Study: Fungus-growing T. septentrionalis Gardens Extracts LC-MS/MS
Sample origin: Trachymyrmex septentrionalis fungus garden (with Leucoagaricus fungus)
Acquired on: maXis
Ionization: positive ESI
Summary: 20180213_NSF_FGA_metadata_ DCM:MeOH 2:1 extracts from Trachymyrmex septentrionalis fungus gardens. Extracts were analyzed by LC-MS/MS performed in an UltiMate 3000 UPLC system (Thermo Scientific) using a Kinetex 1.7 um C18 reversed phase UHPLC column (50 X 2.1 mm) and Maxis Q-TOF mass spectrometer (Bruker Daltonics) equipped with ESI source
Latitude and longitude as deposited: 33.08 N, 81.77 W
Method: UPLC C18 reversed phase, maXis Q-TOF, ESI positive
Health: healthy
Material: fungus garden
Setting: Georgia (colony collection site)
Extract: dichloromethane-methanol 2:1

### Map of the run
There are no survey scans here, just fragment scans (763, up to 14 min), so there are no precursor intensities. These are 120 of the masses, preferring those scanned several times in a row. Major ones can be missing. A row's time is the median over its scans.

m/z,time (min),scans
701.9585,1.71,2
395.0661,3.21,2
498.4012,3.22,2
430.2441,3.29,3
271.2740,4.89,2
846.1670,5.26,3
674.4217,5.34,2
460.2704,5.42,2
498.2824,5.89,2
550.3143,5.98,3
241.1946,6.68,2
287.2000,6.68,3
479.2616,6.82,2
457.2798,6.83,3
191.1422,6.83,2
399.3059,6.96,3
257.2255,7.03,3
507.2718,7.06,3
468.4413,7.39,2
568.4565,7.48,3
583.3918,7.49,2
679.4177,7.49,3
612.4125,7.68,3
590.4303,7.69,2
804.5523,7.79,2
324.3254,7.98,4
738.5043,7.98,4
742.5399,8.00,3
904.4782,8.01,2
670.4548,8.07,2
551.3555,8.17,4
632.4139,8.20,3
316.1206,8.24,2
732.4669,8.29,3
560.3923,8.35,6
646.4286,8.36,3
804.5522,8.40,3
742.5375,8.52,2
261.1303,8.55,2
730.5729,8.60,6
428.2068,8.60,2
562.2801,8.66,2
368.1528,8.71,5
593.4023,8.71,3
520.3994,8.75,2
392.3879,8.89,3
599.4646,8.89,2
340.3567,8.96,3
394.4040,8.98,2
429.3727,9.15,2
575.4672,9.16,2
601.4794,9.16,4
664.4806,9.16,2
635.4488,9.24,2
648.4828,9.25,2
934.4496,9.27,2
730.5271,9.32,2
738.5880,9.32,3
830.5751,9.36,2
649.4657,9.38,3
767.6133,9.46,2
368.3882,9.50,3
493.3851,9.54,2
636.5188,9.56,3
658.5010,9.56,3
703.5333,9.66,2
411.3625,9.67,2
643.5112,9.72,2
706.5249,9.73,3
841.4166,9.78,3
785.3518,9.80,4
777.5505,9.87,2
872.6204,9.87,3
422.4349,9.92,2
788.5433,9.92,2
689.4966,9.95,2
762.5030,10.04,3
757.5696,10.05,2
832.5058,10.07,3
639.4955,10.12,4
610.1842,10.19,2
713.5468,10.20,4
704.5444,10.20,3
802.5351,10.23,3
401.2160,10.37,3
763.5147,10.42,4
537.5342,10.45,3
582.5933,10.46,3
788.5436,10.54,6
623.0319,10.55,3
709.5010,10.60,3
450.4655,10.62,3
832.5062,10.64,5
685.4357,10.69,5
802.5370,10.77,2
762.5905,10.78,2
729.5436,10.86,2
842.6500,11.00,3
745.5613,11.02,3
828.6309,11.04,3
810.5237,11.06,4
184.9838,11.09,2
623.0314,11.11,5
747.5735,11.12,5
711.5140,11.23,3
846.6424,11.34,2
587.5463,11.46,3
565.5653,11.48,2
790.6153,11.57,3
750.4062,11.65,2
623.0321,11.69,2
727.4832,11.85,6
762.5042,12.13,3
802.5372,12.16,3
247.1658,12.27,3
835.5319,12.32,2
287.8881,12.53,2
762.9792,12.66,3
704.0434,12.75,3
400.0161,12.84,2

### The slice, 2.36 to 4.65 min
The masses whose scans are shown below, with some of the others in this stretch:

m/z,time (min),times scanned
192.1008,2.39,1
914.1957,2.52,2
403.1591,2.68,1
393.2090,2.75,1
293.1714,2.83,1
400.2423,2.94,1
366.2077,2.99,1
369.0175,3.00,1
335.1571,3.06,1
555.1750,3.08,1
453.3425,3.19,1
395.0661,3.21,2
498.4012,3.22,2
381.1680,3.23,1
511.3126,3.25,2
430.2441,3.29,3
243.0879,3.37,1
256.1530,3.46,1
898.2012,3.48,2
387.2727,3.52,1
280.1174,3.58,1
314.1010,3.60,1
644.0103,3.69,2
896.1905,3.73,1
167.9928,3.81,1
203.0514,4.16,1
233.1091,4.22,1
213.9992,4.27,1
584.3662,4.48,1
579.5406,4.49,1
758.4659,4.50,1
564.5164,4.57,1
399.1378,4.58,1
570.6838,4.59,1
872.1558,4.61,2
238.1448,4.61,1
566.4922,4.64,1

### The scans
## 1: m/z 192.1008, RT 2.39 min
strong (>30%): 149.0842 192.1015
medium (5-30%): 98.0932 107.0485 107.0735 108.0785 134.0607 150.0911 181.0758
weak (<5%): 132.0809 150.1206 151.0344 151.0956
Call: The ion is C11H14NO2+. Confidence 1.00. Likely class: Pyridines and derivatives.
Fragment ions:
- 192.1015 = C11H14NO2+ precursor
- 150.0911 = C9H12NO+ (C2H2O lost)
- 149.0842 = C9H11NO+•
- 134.0607 = C8H8NO+ (C3H6O lost)
- 132.0809 = C9H10N+ (C2H4O2 lost)
- 107.0735 = C7H9N+•
- 107.0485 = C7H7O+ (C4H7NO lost)

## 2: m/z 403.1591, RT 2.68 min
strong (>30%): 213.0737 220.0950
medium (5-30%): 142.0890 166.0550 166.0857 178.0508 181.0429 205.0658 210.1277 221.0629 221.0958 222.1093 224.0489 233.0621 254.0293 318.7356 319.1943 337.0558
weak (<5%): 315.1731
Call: Formula only (level 4): C20H23FN4O2S, [M+H]+.
Fragment ions:
- 233.0621 = C13H13O2S+
- 224.0489 = C9H10N3O2S+
- 221.0629 = C12H13O2S+
- 220.0950 = C10H12N4O2+•
- 166.0857 = C9H12NO2+

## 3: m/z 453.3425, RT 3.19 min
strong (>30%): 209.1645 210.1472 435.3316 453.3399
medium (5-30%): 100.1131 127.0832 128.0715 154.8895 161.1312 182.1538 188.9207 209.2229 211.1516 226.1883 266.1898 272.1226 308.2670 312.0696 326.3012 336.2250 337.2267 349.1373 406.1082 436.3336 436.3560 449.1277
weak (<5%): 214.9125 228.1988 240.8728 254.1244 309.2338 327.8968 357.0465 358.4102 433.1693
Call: The ion is C24H45N4O4+. Confidence 1.00. Likely class: Lactams.
Fragment ions:
- 453.3399 = C24H45N4O4+ precursor
- 435.3316 = C24H43N4O3+ (H2O lost)
- 337.2267 = C19H31NO4+•
- 309.2338 = C21H29N2+
- 266.1898 = C16H26O3+•
- 210.1472 = C10H18N4O+•
- 209.1645 = C12H21N2O+
- 182.1538 = C11H20NO+
- 128.0715 = C6H10NO2+
- 100.1131 = C6H14N+

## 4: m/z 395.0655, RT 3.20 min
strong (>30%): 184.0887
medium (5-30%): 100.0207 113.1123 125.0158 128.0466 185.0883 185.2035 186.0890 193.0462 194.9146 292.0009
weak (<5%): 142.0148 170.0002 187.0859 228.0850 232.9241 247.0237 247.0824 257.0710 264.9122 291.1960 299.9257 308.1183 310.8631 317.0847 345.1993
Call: Ranked ion formulas (unconfirmed): C15H15N4O7S+, score 0.12. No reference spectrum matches.

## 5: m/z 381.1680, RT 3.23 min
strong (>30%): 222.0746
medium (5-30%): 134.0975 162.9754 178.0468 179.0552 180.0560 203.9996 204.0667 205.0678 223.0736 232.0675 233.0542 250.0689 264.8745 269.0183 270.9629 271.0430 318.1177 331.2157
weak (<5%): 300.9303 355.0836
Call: Ion C18H25N2O7+, likely [M+H]+ of C18H24N2O7; structure open. Confidence 0.74. Likely class: Carboxylic acids and derivatives.
Fragment ions:
- 233.0542 = C11H9N2O4+
- 222.0746 = C11H12NO4+
- 204.0667 = C11H10NO3+
- 179.0552 = C6H11O6+
- 134.0975 = C9H12N+

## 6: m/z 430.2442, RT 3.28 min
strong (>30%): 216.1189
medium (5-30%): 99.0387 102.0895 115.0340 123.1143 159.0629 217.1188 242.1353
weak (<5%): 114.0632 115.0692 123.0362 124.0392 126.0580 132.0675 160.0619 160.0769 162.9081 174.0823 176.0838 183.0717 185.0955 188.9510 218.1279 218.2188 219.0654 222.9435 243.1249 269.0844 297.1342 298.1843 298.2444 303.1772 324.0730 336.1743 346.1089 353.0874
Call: The ion is C21H36NO8+. This scan alone may not settle the call. Some main peaks are unassigned, so the spectrum may be mixed.

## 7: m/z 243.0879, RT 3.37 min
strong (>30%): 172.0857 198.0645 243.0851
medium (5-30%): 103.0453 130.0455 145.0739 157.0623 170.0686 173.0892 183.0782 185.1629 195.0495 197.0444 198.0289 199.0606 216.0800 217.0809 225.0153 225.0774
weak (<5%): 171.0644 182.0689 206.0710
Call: Likely lumichrome, Cc1cc2nc3[nH]c(=O)[nH]c(=O)c3nc2cc1C (C12H10N4O2, [M+H]+).

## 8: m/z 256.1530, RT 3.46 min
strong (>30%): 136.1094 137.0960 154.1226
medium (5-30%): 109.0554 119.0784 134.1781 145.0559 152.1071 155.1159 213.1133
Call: Ion formula probably C13H22NO4+. Confidence 0.65.
Fragment ions:
- 213.1133 = C11H17O4+ (C2H5N lost)
- 154.1226 = C9H16NO+
- 152.1071 = C9H14NO+
- 137.0960 = C9H13O+

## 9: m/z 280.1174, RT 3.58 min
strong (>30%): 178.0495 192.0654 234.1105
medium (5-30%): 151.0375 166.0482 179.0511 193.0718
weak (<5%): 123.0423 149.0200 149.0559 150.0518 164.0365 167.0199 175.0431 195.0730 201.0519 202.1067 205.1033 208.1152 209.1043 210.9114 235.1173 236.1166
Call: Ion C14H18NO5+, likely [M+H]+ of C14H17NO5; structure open. This scan alone may not settle the call. Confidence 0.90.
Fragment ions:
- 192.0654 = C10H10NO3+ (C4H8O2 lost)
- 178.0495 = C9H8NO3+

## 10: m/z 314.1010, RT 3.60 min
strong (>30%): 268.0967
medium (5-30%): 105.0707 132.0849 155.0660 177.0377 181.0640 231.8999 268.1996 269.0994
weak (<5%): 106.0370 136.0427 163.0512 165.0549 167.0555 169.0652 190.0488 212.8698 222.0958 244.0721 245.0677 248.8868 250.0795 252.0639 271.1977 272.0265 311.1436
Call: Precursor loses CH2O2 to 268.0967. By mass alone: 105.0707 C8H9+. Ranked ion formulas (unconfirmed): C9H20N3O7S+, score 0.18. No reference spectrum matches.

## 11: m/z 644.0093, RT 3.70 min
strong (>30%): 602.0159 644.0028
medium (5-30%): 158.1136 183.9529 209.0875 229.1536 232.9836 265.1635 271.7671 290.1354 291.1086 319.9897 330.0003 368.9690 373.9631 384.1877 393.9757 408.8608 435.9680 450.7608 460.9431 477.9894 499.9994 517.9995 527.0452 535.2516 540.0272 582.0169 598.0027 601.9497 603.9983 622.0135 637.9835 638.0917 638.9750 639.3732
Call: Precursor loses CH2O2 to 598.0027. No confident formula. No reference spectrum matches.

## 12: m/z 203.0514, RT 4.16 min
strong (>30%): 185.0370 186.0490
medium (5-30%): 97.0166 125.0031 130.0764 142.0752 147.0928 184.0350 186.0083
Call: The ion is C12H11OS+. This scan alone may not settle the call.

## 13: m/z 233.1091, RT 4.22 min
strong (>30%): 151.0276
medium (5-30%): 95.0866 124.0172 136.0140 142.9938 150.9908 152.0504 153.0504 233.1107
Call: The ion is C13H17N2S+. This scan alone may not settle the call. Some main peaks are unassigned, so the spectrum may be mixed.

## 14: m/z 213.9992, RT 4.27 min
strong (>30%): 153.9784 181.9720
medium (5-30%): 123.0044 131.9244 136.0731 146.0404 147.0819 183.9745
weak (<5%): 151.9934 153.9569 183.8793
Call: Likely inorganic or metal-containing ion. Confidence 0.80.

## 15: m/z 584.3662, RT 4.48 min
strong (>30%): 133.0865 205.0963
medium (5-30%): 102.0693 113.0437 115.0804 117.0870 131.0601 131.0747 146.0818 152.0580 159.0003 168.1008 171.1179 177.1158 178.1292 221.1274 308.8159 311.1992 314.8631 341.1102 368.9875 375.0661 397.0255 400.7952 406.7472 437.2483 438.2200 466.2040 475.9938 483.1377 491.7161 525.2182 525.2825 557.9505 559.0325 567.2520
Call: By mass alone: 171.1179 C13H15+, 146.0818 C6H12NO3+, 131.0601 C8H7N2+. No confident formula. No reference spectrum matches.

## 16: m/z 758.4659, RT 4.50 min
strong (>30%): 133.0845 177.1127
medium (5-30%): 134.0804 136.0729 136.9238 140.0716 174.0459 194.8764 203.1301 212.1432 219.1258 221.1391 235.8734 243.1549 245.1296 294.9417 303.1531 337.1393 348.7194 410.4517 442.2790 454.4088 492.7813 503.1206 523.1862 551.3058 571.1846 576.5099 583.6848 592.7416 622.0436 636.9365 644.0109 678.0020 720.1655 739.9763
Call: By mass alone: 140.0716 C7H10NO2+, 134.0804 C5H12NO3+. No confident formula. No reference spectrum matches.

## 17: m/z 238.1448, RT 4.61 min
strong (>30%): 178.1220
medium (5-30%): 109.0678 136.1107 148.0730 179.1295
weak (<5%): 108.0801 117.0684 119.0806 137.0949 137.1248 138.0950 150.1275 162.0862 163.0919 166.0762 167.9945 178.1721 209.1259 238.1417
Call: Ion C13H20NO3+, likely [M+H]+ of C13H19NO3; structure open. This scan alone may not settle the call. Confidence 0.73.
Fragment ions:
- 238.1417 = C13H20NO3+ precursor
- 179.1295 = C11H17NO+•
- 178.1220 = C11H16NO+ (C2H4O2 lost)

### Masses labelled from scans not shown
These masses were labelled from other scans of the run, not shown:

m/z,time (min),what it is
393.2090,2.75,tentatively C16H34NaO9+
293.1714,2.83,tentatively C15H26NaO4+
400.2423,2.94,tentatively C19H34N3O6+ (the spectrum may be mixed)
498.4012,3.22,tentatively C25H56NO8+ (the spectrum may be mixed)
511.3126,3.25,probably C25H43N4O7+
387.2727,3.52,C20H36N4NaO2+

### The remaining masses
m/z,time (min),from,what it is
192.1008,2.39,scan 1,C11H14NO2+
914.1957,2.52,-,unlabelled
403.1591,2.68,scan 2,probably C20H23FN4O2S [M+H]+
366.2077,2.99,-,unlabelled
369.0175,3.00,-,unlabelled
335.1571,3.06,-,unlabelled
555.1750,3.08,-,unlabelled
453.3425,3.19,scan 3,C24H45N4O4+
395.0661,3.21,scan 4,unlabelled
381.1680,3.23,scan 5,probably C18H24N2O7 [M+H]+
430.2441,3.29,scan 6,probably C21H36NO8+ (the spectrum may be mixed)
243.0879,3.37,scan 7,"likely lumichrome, C12H10N4O2 [M+H]+"
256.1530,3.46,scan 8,tentatively C13H22NO4+
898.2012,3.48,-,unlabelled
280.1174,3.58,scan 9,probably C14H17NO5 [M+H]+
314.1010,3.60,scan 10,unlabelled
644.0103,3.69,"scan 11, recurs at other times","unlabelled (perhaps background, or a peak's tail)"
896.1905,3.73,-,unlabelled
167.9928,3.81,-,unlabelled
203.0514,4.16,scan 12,probably C12H11OS+
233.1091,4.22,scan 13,probably C13H17N2S+ (the spectrum may be mixed)
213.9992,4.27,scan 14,probably an inorganic or metal-containing ion
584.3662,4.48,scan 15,unlabelled
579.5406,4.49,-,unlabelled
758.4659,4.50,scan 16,unlabelled
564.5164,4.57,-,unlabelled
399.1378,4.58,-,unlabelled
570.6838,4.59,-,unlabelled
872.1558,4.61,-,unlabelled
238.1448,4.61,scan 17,probably C13H19NO3 [M+H]+
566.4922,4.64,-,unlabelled